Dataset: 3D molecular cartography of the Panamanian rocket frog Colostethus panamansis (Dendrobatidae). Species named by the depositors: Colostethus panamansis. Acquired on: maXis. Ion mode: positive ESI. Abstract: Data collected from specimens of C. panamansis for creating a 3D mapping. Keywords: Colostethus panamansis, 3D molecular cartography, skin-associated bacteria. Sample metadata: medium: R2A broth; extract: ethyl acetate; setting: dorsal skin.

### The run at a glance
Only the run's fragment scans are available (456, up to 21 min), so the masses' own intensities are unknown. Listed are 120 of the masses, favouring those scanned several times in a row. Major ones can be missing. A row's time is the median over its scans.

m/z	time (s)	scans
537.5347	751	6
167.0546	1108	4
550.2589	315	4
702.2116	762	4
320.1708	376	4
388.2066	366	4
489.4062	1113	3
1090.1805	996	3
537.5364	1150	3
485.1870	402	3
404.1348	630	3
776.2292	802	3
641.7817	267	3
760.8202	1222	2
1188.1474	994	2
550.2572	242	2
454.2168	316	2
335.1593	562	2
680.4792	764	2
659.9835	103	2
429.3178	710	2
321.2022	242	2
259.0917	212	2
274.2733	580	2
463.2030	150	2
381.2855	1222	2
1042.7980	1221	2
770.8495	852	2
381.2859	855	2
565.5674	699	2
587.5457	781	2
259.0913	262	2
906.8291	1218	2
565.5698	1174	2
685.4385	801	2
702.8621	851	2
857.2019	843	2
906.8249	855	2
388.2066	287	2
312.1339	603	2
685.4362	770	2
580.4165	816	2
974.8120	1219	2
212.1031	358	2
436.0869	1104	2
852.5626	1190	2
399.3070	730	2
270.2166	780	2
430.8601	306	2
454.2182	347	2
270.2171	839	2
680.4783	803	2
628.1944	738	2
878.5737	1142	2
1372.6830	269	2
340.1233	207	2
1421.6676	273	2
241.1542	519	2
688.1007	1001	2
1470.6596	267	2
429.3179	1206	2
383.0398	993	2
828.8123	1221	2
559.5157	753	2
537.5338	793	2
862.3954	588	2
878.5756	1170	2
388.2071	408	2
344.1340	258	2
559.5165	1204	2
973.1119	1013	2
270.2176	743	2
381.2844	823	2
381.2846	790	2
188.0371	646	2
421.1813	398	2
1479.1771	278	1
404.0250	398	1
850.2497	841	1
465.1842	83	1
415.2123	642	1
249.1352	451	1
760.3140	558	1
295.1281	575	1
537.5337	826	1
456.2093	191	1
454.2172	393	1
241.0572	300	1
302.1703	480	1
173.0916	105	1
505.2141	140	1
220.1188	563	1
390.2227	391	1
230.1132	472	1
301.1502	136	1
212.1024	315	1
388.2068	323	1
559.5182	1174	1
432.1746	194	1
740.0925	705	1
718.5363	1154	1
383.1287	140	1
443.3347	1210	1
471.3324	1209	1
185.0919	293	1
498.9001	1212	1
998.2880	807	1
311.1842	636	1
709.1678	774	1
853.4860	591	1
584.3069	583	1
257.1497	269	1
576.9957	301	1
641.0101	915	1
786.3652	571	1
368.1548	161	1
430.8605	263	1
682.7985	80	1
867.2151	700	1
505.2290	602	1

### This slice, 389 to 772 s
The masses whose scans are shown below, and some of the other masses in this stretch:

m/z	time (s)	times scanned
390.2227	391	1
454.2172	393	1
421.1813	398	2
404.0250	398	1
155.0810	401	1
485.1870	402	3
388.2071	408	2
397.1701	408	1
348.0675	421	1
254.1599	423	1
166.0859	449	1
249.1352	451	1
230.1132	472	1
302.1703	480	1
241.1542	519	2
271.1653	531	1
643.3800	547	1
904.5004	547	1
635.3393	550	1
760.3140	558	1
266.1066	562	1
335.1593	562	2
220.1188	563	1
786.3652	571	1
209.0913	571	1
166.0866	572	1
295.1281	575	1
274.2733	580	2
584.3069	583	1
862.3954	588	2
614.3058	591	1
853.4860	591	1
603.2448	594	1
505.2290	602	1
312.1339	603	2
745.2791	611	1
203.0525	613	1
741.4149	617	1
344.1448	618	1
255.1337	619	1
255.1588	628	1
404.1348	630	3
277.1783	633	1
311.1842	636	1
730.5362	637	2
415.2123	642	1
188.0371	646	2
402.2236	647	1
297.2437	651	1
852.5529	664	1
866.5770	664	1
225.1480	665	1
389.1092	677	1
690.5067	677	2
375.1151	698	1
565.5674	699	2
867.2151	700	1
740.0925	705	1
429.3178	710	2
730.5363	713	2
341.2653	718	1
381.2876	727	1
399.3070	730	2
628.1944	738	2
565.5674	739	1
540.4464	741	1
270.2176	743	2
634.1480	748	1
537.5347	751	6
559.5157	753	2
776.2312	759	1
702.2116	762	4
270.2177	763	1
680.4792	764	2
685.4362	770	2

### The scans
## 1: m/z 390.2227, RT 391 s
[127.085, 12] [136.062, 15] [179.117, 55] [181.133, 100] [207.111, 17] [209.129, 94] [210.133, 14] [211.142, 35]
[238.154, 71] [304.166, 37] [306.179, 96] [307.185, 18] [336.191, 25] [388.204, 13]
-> Losses from the precursor: 3 H2O to 336.191. Formula candidates: C17H32N3O7+ 0.51. If right, neutral C17H31N3O7, [M+H]+. Assuming C17H32N3O7+: fragment formulas: 336.191 C17H26N3O4+, 307.185 C13H27N2O6+, 304.166 C16H22N3O3+, 238.154 C12H20N3O2+, 211.142 C11H19N2O2+, 209.129 C11H17N2O2+, 207.111 C11H15N2O2+, 181.133 C10H17N2O+, 179.117 C10H15N2O+, 136.062 C4H10NO4+, 127.085 C6H11N2O+.

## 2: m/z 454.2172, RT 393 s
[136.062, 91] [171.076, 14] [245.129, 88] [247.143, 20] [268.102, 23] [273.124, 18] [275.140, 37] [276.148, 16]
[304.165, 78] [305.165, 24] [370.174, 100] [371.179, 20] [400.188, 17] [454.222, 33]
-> Losses from the precursor: 3 H2O to 400.188. Formula candidates: C25H32N3O3S+ 0.35; C21H32N3O8+ 0.21.

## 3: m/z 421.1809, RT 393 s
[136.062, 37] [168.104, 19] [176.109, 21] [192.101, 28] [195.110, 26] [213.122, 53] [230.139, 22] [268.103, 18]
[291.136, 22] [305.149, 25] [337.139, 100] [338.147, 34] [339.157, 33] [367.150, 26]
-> Losses from the precursor: 3 H2O to 367.150.

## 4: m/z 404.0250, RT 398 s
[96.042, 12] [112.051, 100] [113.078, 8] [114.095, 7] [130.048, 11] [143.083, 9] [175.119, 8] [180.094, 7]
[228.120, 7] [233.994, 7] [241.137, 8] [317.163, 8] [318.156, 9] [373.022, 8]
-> [M+H]+ of C9H15N3O11P2; best candidate, uncertain: Cytidine 5'-diphosphate, N=c1ccn(C2OC(COP(=O)(O)OP(=O)(O)O)C(O)C2O)c(O)n1. Confidence 0.57.
Assigned peaks:
  143.083: C6H11N2O2+
  130.048: C5H8NO3+
Ranked candidates for C9H15N3O11P2 [M+H]+:
  Cytidine 5'-diphosphate, N=c1ccn(C2OC(COP(=O)(O)OP(=O)(O)O)C(O)C2O)c(O)n1 0.57
  not listed 0.43

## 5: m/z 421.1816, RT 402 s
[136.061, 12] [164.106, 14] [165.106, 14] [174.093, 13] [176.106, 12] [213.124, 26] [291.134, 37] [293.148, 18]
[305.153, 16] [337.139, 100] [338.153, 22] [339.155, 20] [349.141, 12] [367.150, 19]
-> Losses from the precursor: 3 H2O to 367.150. Formula candidates: C17H29N2O10+ 0.63; C21H29N2O5S+ 0.15. If right, neutral C17H28N2O10, [M+H]+. Assuming C17H29N2O10+: peaks explained: 367.150 C17H23N2O7+, 349.141 C17H21N2O6+, 339.155 C16H23N2O6+, 337.139 C16H21N2O6+, 305.153 C16H21N2O4+, 293.148 C15H21N2O4+, 291.134 C15H19N2O4+, 213.124 C10H17N2O3+, 176.106 C11H14NO+, 174.093 C11H12NO+, 164.106 C10H14NO+, 136.061 C4H10NO4+.

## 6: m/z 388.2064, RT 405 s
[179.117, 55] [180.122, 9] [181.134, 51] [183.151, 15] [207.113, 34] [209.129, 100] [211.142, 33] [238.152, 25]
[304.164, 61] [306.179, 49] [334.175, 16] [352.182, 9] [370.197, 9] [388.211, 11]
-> Losses from the precursor: 3 H2O to 334.175. Formula candidates: C21H30N3O2S+ 0.19.

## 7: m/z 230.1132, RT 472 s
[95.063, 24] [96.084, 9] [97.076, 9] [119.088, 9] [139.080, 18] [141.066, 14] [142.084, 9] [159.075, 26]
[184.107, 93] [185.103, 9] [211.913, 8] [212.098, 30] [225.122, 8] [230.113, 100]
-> C9H16N3O4+; most likely C9H15N3O4 as [M+H]+. No structure assigned. Confidence 0.80. Likely class: Carboxylic acids and derivatives.
Assigned peaks:
  230.113: C9H16N3O4+ precursor
  184.107: C8H14N3O2+ (CH2O2 lost)
  159.075: C6H11N2O3+ (C3H5NO lost)
  141.066: C6H9N2O2+ (C3H7NO2 lost)
  97.076: C5H9N2+

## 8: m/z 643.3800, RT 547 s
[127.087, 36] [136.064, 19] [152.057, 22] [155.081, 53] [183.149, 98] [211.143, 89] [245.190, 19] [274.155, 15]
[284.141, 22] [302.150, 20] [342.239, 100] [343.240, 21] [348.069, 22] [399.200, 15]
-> C33H51N6O7+; most likely C33H50N6O7 as [M+H]+. No structure assigned. Confidence 0.81. Likely class: Polypeptides.
Assigned peaks:
  302.150: C16H20N3O3+
  274.155: C15H20N3O2+
  245.190: C17H25O+
  211.143: C11H19N2O2+
  183.149: C10H19N2O+
  155.081: C7H11N2O2+
  152.057: C5H6N5O+
  127.087: C6H11N2O+
Ranked candidates for C33H50N6O7 [M+H]+:
  CCC(C)C(NC(=O)C(NC(=O)C1CCCN1C(=O)C(Cc1ccccc1)NC(=O)C1CCCN1C(=O)CN)C(C)CC)C(=O)O 0.09
  CCC(C)C(NC(=O)C1CCCN1C(=O)C(Cc1ccccc1)NC(=O)C1CCCN1C(=O)CN)C(=O)NC(CC(C)C)C(=O)O 0.03
  not listed 0.88

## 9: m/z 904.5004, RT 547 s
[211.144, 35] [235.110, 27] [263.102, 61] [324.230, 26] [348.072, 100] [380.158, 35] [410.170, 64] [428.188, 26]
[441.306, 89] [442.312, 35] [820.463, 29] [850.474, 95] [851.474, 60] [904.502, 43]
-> Losses from the precursor: 3 H2O to 850.474.

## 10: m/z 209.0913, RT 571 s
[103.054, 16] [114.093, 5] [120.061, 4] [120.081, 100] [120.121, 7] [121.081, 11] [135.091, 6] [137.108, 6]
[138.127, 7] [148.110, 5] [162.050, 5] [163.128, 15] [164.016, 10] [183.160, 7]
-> Best ion formula, uncertain: C10H13N2O3+. Confidence 0.60. Likely class: Carboxylic acids and derivatives.
Assigned peaks:
  137.108: C8H13N2+ (C2O3 lost)
  135.091: C8H11N2+ (C2H2O3 lost)
  120.081: C8H10N+ (C2H3NO3 lost)
  103.054: C8H7+
Ranked candidates for C10H12N2O3 [M+H]+:
  N-carbamoylphenylalanine, NC(=O)NC(Cc1ccccc1)C(=O)O 0.20
  not listed 0.80

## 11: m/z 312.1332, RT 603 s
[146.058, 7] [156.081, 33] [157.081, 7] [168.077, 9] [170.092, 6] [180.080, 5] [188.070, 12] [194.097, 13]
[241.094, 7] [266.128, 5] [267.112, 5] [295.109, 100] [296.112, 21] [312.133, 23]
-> The ion is C17H18N3O3+. Confidence 0.99.
Assigned peaks:
  312.133: C17H18N3O3+ precursor
  295.109: C17H15N2O3+ (NH3 lost)
  267.112: C16H15N2O2+ (CH3NO lost)
  266.128: C16H16N3O+ (CH2O2 lost)
  194.097: C14H12N+
  188.070: C11H10NO2+
  180.080: C13H10N+
  170.092: C7H12N3O2+
  168.077: C7H10N3O2+
  156.081: C11H10N+

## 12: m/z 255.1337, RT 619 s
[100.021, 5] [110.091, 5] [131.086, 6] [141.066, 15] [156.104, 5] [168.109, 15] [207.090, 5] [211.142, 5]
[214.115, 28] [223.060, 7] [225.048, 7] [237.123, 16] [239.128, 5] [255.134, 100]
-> Losses from the precursor: H2O to 237.123, CO2 to 211.142.

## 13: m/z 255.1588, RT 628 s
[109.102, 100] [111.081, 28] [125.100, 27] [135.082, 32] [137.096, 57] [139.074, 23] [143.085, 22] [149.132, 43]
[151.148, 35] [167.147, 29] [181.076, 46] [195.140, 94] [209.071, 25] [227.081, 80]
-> Best ion formula, uncertain: C14H23O4+. Confidence 0.70.
Assigned peaks:
  195.140: C12H19O2+ (C2H4O2 lost)
  151.148: C11H19+
  149.132: C11H17+
  143.085: C11H11+
  139.074: C8H11O2+
  137.096: C9H13O+
  135.082: C9H11O+
  111.081: C7H11O+
  109.102: C8H13+

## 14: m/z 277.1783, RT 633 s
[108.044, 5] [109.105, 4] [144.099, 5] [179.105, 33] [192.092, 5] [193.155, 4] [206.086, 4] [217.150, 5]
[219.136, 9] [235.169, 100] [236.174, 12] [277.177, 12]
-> C17H25O3+; most likely C17H24O3 as [M+H]+. No structure assigned. This scan alone may not settle the call. Confidence 0.71.
Assigned peaks:
  277.177: C17H25O3+ precursor
  235.169: C15H23O2+ (C2H2O lost)
  219.136: C14H19O2+ (C3H6O lost)
  179.105: C11H15O2+ (C6H10O lost)

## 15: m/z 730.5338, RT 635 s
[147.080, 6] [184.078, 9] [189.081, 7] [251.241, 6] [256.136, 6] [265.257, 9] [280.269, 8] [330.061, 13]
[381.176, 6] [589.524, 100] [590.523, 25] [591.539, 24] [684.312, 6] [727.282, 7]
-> Best ion formula, uncertain: C40H77NO8P+.
Assigned peaks:
  591.539: C38H71O4+
  590.523: C34H73NO4P+
  589.524: C38H69O4+
  256.136: C16H18NO2+
  147.080: C10H11O+

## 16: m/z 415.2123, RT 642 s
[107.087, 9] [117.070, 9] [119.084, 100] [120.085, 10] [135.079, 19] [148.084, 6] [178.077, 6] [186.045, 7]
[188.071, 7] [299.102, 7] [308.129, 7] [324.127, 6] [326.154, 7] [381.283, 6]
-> The ion is C24H31O6+. Confidence 0.92.
Assigned peaks:
  135.079: C9H11O+
  119.084: C9H11+
  117.070: C9H9+
  107.087: C8H11+
Ranked candidates:
  Dimethyldibenzylidene sorbitol, Cc1ccc(C2OC3COC(c4ccc(C)c(C)c4)OC3C(C(O)CO)O2)cc1C as [M+H]+ 0.14
  COCC(Cc1ccc(OC)c(OC)c1)C(COC)Cc1cc(OC)c2c(c1)OCO2 as [M+H-H2O]+ 0.08
  not listed 0.78

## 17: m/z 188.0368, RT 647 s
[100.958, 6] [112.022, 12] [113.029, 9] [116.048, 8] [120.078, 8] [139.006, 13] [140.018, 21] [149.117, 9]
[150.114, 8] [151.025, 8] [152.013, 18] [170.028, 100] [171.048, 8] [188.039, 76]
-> Formula candidates: C7H10NO3S+ 0.66. If right, neutral C7H9NO3S, [M+H]+. Assuming C7H10NO3S+: assigned product ions: 170.028 C7H8NO2S+, 140.018 C6H6NOS+, 112.022 C5H6NS+.

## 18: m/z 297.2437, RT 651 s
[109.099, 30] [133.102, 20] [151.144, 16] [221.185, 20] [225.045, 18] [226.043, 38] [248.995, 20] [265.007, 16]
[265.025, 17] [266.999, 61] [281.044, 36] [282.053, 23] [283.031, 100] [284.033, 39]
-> Best ion formula, uncertain: C18H33O3+. Some main peaks are unassigned, so the spectrum may be mixed.

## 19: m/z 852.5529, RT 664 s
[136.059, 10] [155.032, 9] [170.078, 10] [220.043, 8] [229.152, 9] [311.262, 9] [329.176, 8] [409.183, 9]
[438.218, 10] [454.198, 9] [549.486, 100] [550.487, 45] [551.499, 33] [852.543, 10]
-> Best ion formula, uncertain: C43H83NO13P+. This scan alone may not settle the call. Confidence 0.66.

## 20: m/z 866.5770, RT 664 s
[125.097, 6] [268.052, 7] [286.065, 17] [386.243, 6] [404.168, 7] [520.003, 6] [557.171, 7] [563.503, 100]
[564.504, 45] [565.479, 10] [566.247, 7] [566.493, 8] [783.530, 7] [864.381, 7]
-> No confident match or formula.

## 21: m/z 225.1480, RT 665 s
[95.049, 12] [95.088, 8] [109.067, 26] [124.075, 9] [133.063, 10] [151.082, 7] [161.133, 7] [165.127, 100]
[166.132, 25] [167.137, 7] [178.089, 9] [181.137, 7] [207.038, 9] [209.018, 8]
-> Losses from the precursor: C2H4O2 to 165.127. Formula candidates: C13H21O3+ 0.63. If right, neutral C13H20O3, [M+H]+. Assuming C13H21O3+: fragment formulas: 165.127 C11H17O+, 161.133 C12H17+, 95.049 C6H7O+.

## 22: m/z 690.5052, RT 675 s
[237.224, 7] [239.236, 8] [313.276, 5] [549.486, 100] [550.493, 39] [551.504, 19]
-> Lipid: PE 32:1 (C37H72NO8P, [M+H]+).
Assigned peaks:
  551.504: C35H67O4+
  550.493: C31H69NO4P+
  549.486: C35H65O4+
  313.276: C19H37O3+
  239.236: C16H31O+

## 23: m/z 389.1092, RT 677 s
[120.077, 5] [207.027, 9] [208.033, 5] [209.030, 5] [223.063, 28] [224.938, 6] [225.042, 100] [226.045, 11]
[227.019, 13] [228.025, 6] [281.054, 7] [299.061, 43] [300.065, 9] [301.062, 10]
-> Reads as siloxane background ion. Confidence 0.71.

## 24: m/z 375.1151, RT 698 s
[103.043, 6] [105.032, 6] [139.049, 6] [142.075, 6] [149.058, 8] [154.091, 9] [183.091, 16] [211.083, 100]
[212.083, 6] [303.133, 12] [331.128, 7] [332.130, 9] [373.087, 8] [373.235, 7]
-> Best ion formula, uncertain: C16H20N2NaO7+. This ion alone may not settle the call. Confidence 0.71.
Assigned peaks:
  331.128: C15H20N2NaO5+ (CO2 lost)
  183.091: C12H11N2+

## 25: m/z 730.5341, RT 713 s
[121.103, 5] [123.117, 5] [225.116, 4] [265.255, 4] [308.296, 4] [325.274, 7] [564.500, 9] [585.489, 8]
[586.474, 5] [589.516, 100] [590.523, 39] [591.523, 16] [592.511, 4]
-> C40H77NO8P+; most likely C40H76NO8P as [M+H]+. No structure assigned. Confidence 0.93. Likely class: Glycerophospholipids.
Assigned peaks:
  590.523: C34H73NO4P+
  589.516: C38H69O4+
  585.489: C38H65O4+
  564.500: C35H66NO4+
  325.274: C20H37O3+
  308.296: C20H38NO+
  265.255: C18H33O+
  123.117: C9H15+
  121.103: C9H13+

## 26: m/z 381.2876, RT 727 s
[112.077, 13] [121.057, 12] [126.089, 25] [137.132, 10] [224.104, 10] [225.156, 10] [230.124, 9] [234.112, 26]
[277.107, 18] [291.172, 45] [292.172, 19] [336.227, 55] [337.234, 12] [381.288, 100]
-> Best ion formula, uncertain: C20H37N4O3+. This scan alone may not settle the call.

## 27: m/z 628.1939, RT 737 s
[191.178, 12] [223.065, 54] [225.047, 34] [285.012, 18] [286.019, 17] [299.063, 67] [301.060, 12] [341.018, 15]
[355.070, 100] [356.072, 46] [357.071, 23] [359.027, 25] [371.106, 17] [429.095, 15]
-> Reads as siloxane background ion. Confidence 0.95.

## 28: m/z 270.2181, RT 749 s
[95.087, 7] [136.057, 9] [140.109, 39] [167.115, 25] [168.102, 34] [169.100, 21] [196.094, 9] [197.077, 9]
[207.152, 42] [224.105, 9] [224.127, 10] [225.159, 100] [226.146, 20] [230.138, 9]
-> Best ion formula, uncertain: C14H28N3O2+. This scan alone may not settle the call. Some main peaks are unassigned, so the spectrum may be mixed.

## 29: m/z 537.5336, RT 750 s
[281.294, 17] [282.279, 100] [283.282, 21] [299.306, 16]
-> Tentatively N-[2-(hexadecanoylamino)ethyl]hexadecanamide, CCCCCCCCCCCCCCCC(=O)NCCNC(=O)CCCCCCCCCCCCCCC or a related isomer (C34H68N2O2, [M+H]+). Confidence 0.67. Likely class: Fatty Acyls.
Assigned peaks:
  299.306: C18H39N2O+
  282.279: C18H36NO+
  281.294: C18H37N2+

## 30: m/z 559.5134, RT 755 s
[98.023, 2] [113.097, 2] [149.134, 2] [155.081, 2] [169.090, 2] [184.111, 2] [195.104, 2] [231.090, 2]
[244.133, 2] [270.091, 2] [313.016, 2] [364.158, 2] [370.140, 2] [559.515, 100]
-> Comes out with scan 29, and the two masses fit one molecule, C34H68N2O2, as [M+H]+ there and [M+Na]+ here. So this ion is probably C34H68N2NaO2+.

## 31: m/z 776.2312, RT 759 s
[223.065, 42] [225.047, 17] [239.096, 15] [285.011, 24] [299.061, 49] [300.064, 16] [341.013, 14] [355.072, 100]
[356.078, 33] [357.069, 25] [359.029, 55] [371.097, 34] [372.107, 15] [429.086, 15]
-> Reads as siloxane background ion. Confidence 0.95.

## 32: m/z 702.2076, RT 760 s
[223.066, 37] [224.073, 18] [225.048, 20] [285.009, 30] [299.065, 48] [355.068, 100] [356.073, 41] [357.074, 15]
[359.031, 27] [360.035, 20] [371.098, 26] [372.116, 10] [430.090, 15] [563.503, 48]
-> Reads as siloxane background ion. This scan alone may not settle the call. Confidence 0.81.

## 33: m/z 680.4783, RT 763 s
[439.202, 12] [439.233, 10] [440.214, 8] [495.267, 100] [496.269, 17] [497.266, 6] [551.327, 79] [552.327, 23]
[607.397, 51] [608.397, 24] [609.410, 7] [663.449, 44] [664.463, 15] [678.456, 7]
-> Best ion formula, uncertain: C42H67NO4P+. Confidence 0.63.
Assigned peaks:
  663.449: C42H64O4P+ (NH3 lost)
  609.410: C38H58O4P+ (C4H9N lost)
  607.397: C38H56O4P+ (C4H11N lost)
  552.327: C33H47NO4P+
  551.327: C34H48O4P+
  495.267: C30H40O4P+
  439.202: C26H32O4P+

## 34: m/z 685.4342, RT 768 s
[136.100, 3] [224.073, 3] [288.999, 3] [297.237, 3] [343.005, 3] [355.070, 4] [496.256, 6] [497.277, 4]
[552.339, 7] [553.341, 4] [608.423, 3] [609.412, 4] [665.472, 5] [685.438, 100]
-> Best ion formula, uncertain: C42H63NaO4P+. This ion alone may not settle the call.

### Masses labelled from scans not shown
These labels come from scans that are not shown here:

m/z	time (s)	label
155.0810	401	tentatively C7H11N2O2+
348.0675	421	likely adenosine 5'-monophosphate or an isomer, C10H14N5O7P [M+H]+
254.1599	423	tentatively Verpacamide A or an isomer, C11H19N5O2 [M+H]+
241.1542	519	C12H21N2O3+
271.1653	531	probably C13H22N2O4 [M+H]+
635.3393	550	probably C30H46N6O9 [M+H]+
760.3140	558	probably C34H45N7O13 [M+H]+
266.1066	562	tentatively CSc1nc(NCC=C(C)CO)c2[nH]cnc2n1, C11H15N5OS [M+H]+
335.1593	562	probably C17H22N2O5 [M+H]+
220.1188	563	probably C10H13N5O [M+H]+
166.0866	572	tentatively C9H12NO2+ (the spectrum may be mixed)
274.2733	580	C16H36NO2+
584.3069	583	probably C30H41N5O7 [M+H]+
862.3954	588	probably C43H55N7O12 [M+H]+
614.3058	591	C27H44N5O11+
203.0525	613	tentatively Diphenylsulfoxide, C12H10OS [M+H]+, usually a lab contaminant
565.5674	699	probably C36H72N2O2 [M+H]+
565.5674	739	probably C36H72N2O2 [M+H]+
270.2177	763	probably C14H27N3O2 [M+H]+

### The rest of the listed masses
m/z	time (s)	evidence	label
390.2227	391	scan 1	unknown
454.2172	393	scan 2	unknown
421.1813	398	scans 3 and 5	unknown
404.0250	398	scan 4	tentatively Cytidine 5'-diphosphate, C9H15N3O11P2 [M+H]+
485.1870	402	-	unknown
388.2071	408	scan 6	unknown
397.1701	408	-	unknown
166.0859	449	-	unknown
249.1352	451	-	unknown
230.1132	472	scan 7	probably C9H15N3O4 [M+H]+
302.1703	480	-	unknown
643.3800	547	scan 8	probably C33H50N6O7 [M+H]+
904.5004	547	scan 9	unknown
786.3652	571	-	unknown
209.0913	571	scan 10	tentatively C10H13N2O3+
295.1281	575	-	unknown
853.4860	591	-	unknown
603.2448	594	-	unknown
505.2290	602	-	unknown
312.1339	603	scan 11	C17H18N3O3+
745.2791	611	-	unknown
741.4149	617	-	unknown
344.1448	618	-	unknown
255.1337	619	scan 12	unknown
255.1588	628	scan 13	tentatively C14H23O4+
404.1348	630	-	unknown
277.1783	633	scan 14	probably C17H24O3 [M+H]+
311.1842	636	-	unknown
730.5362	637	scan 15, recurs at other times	tentatively C40H77NO8P+ (perhaps background, or a peak's tail)
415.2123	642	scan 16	C24H31O6+
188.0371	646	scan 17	unknown
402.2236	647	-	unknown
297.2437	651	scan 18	tentatively C18H33O3+ (the spectrum may be mixed)
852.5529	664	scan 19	tentatively C43H83NO13P+
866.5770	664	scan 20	unknown
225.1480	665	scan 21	unknown
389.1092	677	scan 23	probably a siloxane background ion
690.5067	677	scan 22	PE 32:1, C37H72NO8P [M+H]+
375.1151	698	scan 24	tentatively C16H20N2NaO7+
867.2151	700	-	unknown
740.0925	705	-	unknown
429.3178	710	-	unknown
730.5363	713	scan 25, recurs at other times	probably C40H76NO8P [M+H]+ (perhaps background, or a peak's tail)
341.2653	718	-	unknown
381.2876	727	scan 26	tentatively C20H37N4O3+
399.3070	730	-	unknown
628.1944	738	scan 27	probably a siloxane background ion
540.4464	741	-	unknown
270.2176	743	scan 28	tentatively C14H28N3O2+ (the spectrum may be mixed)
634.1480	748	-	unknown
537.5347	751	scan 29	tentatively N-[2-(hexadecanoylamino)ethyl]hexadecanamide or an isomer, C34H68N2O2 [M+H]+, usually a lab contaminant
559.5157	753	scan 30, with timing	probably [M+Na]+ of the molecule that gives 537.5347 (tentatively N-[2-(hexadecanoylamino)ethyl]hexadecanamide or an isomer), usually a lab contaminant
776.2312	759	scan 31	probably a siloxane background ion
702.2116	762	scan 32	probably a siloxane background ion
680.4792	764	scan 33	tentatively C42H67NO4P+
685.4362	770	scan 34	tentatively C42H63NaO4P+

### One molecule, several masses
- At 751 s, 2 masses probably come from one molecule, tentatively N-[2-(hexadecanoylamino)ethyl]hexadecanamide or an isomer (C34H68N2O2), usually a lab contaminant: 537.5347 [M+H]+ and 559.5157 [M+Na]+.